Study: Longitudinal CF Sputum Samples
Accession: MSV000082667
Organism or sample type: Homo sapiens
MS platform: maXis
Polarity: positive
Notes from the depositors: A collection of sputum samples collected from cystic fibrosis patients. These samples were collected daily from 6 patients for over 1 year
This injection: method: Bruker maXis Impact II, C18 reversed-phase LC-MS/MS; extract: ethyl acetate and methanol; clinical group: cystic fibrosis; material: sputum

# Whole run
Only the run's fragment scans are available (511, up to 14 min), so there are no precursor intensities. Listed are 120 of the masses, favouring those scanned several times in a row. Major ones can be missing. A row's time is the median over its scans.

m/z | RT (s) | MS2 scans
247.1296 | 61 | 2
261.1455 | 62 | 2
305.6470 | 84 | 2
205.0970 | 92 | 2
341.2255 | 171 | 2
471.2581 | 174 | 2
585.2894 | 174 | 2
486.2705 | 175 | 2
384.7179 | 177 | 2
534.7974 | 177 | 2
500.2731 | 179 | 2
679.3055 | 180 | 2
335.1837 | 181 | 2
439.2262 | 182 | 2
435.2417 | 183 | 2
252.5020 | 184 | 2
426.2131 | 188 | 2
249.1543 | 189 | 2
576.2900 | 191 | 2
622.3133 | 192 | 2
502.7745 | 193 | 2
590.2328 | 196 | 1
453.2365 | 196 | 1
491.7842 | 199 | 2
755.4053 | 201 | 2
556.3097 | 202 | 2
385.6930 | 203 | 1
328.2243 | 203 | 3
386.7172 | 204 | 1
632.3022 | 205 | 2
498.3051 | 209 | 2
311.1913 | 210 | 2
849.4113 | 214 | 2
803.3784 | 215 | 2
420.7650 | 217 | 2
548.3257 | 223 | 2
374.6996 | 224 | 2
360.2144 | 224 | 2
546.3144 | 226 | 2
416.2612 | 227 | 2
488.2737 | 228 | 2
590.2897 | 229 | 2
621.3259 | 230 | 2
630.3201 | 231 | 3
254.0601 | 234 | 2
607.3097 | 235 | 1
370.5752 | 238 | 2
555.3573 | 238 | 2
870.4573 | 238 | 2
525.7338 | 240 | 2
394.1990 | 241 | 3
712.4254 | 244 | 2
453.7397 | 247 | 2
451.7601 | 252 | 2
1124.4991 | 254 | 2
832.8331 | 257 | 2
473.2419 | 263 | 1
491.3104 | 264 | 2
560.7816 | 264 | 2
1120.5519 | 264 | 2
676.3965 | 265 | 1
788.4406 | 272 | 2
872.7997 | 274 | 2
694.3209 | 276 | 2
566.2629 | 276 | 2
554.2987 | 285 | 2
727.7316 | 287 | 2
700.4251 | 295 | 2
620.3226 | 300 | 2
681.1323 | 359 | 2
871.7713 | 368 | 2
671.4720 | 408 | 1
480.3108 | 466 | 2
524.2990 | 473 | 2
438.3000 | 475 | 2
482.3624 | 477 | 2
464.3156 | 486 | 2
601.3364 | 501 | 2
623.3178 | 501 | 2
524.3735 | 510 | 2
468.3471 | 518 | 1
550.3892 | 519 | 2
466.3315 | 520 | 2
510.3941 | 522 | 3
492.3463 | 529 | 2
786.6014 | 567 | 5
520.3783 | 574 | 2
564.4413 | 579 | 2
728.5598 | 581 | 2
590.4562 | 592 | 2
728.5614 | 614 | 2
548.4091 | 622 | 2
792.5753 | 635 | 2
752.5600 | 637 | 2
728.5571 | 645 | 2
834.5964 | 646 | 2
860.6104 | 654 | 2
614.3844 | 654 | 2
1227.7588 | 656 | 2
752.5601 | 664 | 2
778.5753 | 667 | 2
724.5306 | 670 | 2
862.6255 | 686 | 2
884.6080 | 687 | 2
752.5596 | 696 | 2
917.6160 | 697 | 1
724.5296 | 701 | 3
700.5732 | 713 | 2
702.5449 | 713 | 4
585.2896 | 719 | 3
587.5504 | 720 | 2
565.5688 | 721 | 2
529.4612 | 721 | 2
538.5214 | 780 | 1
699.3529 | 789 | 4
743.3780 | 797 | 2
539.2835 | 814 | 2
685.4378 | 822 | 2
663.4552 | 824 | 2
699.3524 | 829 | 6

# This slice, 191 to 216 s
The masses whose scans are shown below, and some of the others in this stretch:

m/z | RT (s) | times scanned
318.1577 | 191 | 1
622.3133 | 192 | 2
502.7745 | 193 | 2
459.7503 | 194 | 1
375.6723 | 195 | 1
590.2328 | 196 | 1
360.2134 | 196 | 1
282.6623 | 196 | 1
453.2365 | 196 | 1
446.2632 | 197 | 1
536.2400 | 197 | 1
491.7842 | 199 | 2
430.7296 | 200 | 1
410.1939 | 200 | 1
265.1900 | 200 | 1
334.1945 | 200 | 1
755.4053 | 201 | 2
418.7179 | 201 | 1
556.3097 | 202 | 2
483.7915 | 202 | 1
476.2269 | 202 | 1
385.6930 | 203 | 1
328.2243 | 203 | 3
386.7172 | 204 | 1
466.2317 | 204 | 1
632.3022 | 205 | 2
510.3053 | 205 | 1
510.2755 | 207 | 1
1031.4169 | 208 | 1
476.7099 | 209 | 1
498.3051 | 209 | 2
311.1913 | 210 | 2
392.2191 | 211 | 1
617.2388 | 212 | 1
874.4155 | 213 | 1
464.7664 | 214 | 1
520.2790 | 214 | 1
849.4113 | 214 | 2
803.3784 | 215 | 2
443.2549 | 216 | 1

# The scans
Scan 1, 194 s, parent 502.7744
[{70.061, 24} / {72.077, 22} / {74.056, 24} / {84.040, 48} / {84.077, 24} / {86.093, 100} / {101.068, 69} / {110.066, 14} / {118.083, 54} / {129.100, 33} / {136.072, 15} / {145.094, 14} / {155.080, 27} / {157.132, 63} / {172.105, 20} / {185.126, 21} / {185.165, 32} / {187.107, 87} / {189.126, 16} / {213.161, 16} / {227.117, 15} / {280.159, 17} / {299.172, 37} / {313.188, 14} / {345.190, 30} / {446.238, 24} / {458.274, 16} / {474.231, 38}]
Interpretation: Formula: undetermined. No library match.

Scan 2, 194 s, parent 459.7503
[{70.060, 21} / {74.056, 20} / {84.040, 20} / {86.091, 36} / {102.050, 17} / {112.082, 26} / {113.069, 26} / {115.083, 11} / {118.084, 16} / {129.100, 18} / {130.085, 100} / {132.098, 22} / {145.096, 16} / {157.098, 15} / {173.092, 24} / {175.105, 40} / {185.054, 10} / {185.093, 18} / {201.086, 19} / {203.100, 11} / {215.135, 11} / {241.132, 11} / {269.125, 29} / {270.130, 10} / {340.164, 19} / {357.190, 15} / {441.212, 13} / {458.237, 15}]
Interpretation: Fragments with one fitting formula: 145.096 C6H13N2O2+. Formula: undetermined. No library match.

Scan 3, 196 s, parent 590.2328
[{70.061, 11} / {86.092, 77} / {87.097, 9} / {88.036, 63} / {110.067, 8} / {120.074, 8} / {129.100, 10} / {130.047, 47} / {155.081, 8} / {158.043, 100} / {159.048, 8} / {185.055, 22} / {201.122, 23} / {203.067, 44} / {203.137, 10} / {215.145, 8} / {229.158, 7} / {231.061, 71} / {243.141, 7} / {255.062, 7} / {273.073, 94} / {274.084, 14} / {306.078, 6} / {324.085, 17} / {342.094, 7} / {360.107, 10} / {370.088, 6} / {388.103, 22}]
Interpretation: C23H36N5O13+; most likely C23H35N5O13 as [M+H]+. No structure assigned. Likely class: Carboxylic acids and derivatives. A better scan would help confirm this.
Chance of each structure for C23H35N5O13 [M+H]+: CCC(C)C(NC(=O)C(CC(=O)O)NC(=O)C(CC(=O)O)NC(=O)C(CC(=O)O)NC(C)=O)C(=O)NC(C)C(=O)O (in silico) (15%) | something else (85%)
Peak assignments: m/z 155.081 C7H11N2O2+ | m/z 158.043 C4H6N4O3+• | m/z 185.055 C7H9N2O4+ | m/z 201.122 C9H17N2O3+ | m/z 203.067 C10H9N3O2+• | m/z 229.158 C16H21O+ | m/z 231.061 C8H11N2O6+ | m/z 255.062 C10H11N2O6+ | m/z 273.073 C10H13N2O7+ | m/z 370.088 C14H16N3O9+

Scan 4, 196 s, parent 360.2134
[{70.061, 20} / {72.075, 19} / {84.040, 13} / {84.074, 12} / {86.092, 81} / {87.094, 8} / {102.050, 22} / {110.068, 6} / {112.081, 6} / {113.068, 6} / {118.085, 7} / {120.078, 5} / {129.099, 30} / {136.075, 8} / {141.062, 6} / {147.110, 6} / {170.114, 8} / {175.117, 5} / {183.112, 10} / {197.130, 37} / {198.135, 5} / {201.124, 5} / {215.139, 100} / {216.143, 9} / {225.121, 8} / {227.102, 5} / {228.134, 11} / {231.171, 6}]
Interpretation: Composition C16H30N3O6+; not identified further. A better scan would help confirm this.

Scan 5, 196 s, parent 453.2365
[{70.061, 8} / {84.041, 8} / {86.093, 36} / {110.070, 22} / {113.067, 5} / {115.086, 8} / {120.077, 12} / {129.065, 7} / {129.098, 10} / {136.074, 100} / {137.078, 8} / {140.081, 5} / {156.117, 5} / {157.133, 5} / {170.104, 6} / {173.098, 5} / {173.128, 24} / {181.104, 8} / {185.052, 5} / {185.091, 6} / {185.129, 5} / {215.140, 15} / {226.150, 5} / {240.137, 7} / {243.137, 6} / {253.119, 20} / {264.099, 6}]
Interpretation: [M+H]+ of C21H32N4O7; a weak lead is CC(C)CC(NC(=O)C(N)CO)C(=O)NC(Cc1ccc(O)cc1)C(=O)NC(C)C(=O)O or something close to it.
Chance of each structure for C21H32N4O7 [M+H]+: CC(C)CC(NC(=O)C(N)CO)C(=O)NC(Cc1ccc(O)cc1)C(=O)NC(C)C(=O)O (20%) | CCC(C)C(NC(=O)C(N)CO)C(=O)NC(Cc1ccc(O)cc1)C(=O)NC(C)C(=O)O (in silico) (5%) | something else (75%)
Peak assignments: m/z 115.086 C5H11N2O+ | m/z 129.065 C5H9N2O2+ | m/z 136.074 C6H8N4+• | m/z 140.081 C6H10N3O+ | m/z 157.133 C8H17N2O+ | m/z 173.128 C8H17N2O2+ | m/z 185.091 C8H13N2O3+ | m/z 215.140 C13H17N3+• | m/z 240.137 C16H18NO+ | m/z 243.137 C16H19O2+ | m/z 253.119 C12H17N2O4+

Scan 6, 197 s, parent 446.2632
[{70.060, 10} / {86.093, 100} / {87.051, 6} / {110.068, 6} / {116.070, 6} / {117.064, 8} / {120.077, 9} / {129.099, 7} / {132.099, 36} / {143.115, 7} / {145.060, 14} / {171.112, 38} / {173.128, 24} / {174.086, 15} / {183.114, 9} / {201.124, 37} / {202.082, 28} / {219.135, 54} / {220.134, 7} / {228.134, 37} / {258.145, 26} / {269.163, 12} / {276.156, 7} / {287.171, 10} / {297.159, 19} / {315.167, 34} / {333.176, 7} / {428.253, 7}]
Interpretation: Best ion formula, uncertain: C19H36N5O7+.
Peak assignments: m/z 116.070 C5H10NO2+ | m/z 145.060 C5H9N2O3+ | m/z 171.112 C8H15N2O2+ | m/z 173.128 C8H17N2O2+ | m/z 201.124 C9H17N2O3+ | m/z 202.082 C7H12N3O4+ | m/z 219.135 C12H17N3O+• | m/z 220.134 C13H18NO2+ | m/z 228.134 C10H18N3O3+ | m/z 258.145 C11H20N3O4+ | m/z 269.163 C17H21N2O+ | m/z 287.171 C12H23N4O4+ | m/z 297.159 C18H21N2O2+ | m/z 333.176 C13H25N4O6+

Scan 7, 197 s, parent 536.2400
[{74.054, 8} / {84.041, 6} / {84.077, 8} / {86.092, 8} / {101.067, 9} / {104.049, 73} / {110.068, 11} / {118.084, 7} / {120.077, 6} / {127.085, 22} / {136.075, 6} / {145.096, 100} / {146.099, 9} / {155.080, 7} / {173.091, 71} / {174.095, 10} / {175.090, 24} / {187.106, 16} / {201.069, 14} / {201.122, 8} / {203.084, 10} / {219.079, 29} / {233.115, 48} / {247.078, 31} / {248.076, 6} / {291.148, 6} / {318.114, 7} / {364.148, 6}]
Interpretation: Best ion formula, uncertain: C21H38N5O9S+.
Peak assignments: m/z 104.049 C7H6N+ | m/z 136.075 C8H10NO+ | m/z 173.091 C7H13N2O3+ | m/z 175.090 C7H15N2OS+ | m/z 233.115 C12H15N3O2+• | m/z 247.078 C14H15O2S+ | m/z 364.148 C9H26N5O8S+

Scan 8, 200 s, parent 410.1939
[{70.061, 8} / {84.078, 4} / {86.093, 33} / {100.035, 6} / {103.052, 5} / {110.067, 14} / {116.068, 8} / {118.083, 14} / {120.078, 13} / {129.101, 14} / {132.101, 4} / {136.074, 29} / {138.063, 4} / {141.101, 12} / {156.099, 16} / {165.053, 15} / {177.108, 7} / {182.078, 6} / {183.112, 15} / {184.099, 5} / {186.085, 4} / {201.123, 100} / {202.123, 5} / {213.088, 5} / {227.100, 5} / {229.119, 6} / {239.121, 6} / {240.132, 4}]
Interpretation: [M+H]+ of C19H27N3O7; a weak lead is Asp-Ile-Tyr, CCC(C)C(NC(=O)C(N)CC(=O)O)C(=O)NC(Cc1ccc(O)cc1)C(=O)O or something close to it.
Chance of each structure for C19H27N3O7 [M+H]+: Asp-Ile-Tyr, CCC(C)C(NC(=O)C(N)CC(=O)O)C(=O)NC(Cc1ccc(O)cc1)C(=O)O (32%) | Asp-Leu-Tyr, CC(C)CC(NC(=O)C(N)CC(=O)O)C(=O)NC(Cc1ccc(O)cc1)C(=O)O (8%) | something else (60%)
Peak assignments: m/z 132.101 C6H14NO2+ | m/z 141.101 C7H13N2O+ | m/z 165.053 C7H7N3O2+• | m/z 183.112 C9H15N2O2+ | m/z 201.123 C9H17N2O3+ | m/z 202.123 C13H16NO+ | m/z 229.119 C10H17N2O4+

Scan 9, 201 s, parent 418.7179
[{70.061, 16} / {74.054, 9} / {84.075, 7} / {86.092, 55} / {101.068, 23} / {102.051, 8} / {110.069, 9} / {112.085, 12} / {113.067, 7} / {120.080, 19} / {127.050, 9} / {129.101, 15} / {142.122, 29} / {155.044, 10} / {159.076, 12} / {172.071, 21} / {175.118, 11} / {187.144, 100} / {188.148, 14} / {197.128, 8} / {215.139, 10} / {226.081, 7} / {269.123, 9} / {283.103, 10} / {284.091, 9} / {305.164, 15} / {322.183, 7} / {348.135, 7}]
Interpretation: Fragments with one fitting formula: 155.044 C6H7N2O3+, 127.050 C5H7N2O2+. Formula: undetermined. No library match.

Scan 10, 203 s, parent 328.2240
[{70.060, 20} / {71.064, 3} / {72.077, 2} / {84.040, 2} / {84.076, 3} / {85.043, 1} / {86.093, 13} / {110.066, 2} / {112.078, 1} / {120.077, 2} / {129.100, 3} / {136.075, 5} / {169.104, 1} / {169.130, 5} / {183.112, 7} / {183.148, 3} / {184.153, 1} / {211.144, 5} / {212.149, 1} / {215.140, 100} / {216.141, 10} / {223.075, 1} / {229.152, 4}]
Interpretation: [M+H]+ of C16H29N3O4; a weak lead is Ile-Pro-Val, CCC(C)C(N)C(=O)N1CCCC1C(=O)NC(C(=O)O)C(C)C or something close to it.
Chance of each structure for C16H29N3O4 [M+H]+: Ile-Pro-Val, CCC(C)C(N)C(=O)N1CCCC1C(=O)NC(C(=O)O)C(C)C (27%) | Leu-Pro-Val, CC(C)CC(N)C(=O)N1CCCC1C(=O)NC(C(=O)O)C(C)C (13%) | something else (60%)
Peak assignments: m/z 136.075 C8H10NO+ | m/z 183.112 C9H15N2O2+ | m/z 211.144 C11H19N2O2+ | m/z 215.140 C13H17N3+•

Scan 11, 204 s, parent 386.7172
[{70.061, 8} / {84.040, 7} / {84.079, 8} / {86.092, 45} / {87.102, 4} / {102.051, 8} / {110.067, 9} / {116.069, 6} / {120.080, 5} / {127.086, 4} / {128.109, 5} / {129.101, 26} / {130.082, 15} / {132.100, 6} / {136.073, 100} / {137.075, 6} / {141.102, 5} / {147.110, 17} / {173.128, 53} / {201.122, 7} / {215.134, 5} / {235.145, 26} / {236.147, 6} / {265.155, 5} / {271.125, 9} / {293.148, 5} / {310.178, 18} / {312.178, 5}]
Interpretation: Fragments with one fitting formula: 116.069 C5H10NO2+. Formula: undetermined. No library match.

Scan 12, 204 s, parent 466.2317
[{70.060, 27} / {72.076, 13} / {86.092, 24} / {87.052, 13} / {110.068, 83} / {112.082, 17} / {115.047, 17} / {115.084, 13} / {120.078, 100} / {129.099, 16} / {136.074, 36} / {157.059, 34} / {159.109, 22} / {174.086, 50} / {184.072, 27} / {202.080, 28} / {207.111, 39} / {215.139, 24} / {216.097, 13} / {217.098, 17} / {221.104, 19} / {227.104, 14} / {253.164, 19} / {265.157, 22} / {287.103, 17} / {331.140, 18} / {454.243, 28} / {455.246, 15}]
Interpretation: Best ion formula, uncertain: C21H32N5O7+. A better scan would help confirm this.
Chance of each structure for C21H31N5O7 [M+H]+: CC(C)C(NC(=O)C(Cc1ccccc1)NC(=O)C(CO)NC(=O)C(N)CC(N)=O)C(=O)O (in silico) (10%) | something else (90%)
Peak assignments: m/z 136.074 C6H8N4+• | m/z 174.086 C6H12N3O3+ | m/z 184.072 C7H10N3O3+ | m/z 215.139 C10H19N2O3+ | m/z 216.097 C8H14N3O4+ | m/z 221.104 C12H15NO3+• | m/z 227.104 C13H13N3O+• | m/z 287.103 C15H15N2O4+

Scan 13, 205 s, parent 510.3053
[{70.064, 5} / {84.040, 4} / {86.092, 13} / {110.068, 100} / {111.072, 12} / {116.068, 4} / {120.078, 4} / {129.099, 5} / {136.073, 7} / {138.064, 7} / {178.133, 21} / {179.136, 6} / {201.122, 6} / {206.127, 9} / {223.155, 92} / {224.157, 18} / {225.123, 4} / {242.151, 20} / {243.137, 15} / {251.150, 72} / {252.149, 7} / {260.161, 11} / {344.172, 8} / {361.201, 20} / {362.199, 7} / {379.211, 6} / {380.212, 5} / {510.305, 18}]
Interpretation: C23H40N7O6+; most likely C23H39N7O6 as [M+H]+. No structure assigned.
Peak assignments: m/z 70.064 C4H8N+ | m/z 178.133 C10H16N3+ | m/z 223.155 C11H19N4O+ | m/z 243.137 C16H19O2+ | m/z 251.150 C12H19N4O2+ | m/z 252.149 C16H18N3+ | m/z 260.161 C12H18N7+ | m/z 510.305 C23H40N7O6+ (precursor)

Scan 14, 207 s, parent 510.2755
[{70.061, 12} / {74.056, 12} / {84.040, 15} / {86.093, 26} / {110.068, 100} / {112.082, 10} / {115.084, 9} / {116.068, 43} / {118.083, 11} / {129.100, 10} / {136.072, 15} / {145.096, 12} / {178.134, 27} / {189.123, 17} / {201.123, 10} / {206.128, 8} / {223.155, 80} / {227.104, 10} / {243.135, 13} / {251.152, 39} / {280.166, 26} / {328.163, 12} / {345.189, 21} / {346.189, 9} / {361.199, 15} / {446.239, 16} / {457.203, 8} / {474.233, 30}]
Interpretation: Fragments with one fitting formula: 145.096 C6H13N2O2+. Formula: undetermined. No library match.

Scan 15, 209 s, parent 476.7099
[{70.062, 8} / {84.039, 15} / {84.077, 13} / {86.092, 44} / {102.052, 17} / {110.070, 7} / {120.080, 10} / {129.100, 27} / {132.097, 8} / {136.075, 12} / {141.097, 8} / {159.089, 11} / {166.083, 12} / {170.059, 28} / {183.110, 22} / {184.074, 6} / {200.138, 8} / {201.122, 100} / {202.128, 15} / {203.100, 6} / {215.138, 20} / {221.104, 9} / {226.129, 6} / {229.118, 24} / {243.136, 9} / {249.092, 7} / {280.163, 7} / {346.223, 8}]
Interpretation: Fragments with one fitting formula: 110.070 C5H8N3+. Formula: undetermined. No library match.

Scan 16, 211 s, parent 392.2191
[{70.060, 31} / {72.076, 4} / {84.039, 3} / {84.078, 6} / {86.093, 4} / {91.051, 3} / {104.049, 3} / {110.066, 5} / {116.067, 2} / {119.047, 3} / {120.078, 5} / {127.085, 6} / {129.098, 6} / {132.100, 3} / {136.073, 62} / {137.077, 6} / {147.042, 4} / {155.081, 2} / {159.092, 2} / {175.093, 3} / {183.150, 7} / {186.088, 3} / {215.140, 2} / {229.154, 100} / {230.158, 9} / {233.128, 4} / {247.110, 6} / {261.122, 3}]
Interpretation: [M+H]+ of C20H29N3O5; a weak lead is Tyr-Pro-Ile, CCC(C)C(NC(=O)C1CCCN1C(=O)C(N)Cc1ccc(O)cc1)C(=O)O or something close to it.
Chance of each structure for C20H29N3O5 [M+H]+: Tyr-Pro-Ile, CCC(C)C(NC(=O)C1CCCN1C(=O)C(N)Cc1ccc(O)cc1)C(=O)O (11%) | Tyr-Pro-Leu, CC(C)CC(NC(=O)C1CCCN1C(=O)C(N)Cc1ccc(O)cc1)C(=O)O (9%) | something else (80%)
Peak assignments: m/z 127.085 C6H11N2O+ | m/z 229.154 C11H21N2O3+ | m/z 233.128 C13H17N2O2+ | m/z 247.110 C18H15O+

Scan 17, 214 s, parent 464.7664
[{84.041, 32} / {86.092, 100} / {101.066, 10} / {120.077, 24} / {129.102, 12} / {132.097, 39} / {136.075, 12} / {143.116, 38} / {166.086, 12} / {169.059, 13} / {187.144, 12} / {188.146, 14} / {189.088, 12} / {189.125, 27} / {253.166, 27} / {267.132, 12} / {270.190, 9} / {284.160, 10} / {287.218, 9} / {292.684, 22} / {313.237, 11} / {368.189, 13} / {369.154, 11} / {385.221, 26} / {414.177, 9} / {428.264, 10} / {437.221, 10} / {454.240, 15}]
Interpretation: Fragments with one fitting formula: 166.086 C9H12NO2+. Formula: undetermined. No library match.

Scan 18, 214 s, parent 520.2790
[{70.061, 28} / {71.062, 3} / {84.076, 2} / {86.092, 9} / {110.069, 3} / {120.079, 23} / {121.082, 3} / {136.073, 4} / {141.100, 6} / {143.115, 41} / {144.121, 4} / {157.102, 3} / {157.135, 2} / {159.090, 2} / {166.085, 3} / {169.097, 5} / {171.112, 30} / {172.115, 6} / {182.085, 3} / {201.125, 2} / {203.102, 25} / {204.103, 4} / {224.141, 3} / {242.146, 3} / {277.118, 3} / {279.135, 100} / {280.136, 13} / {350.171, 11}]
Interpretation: C25H38N5O7+; most likely C25H37N5O7 as [M+H]+. No structure assigned.
Peak assignments: m/z 169.097 C8H13N2O2+ | m/z 171.112 C8H15N2O2+ | m/z 203.102 C8H15N2O4+ | m/z 279.135 C17H17N3O+• | m/z 350.171 C17H24N3O5+

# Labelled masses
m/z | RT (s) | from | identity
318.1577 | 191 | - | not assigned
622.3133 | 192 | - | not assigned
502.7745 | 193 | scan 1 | not assigned
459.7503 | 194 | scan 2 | not assigned
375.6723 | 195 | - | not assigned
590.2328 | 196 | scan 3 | probably C23H35N5O13 [M+H]+
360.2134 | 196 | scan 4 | probably C16H30N3O6+
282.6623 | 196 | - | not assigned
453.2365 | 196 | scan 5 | tentatively CC(C)CC(NC(=O)C(N)CO)C(=O)NC(Cc1ccc(O)cc1)C(=O)NC(C)C(=O)O or an isomer, C21H32N4O7 [M+H]+
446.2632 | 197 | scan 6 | tentatively C19H36N5O7+
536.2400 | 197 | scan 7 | tentatively C21H38N5O9S+
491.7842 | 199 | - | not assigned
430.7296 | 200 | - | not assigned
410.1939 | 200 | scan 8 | tentatively Asp-Ile-Tyr or an isomer, C19H27N3O7 [M+H]+
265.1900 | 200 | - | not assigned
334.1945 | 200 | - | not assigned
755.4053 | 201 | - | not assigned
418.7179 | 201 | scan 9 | not assigned
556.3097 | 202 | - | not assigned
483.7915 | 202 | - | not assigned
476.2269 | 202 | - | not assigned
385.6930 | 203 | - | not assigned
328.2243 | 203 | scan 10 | tentatively Ile-Pro-Val or an isomer, C16H29N3O4 [M+H]+
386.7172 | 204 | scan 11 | not assigned
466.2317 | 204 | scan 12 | tentatively C21H32N5O7+
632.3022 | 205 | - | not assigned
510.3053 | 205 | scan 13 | probably C23H39N7O6 [M+H]+
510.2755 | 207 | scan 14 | not assigned
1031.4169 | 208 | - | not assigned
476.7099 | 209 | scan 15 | not assigned
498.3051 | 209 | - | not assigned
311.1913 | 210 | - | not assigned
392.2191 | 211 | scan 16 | tentatively Tyr-Pro-Ile or an isomer, C20H29N3O5 [M+H]+
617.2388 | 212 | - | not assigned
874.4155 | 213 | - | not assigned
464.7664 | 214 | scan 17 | not assigned
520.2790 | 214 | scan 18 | probably C25H37N5O7 [M+H]+
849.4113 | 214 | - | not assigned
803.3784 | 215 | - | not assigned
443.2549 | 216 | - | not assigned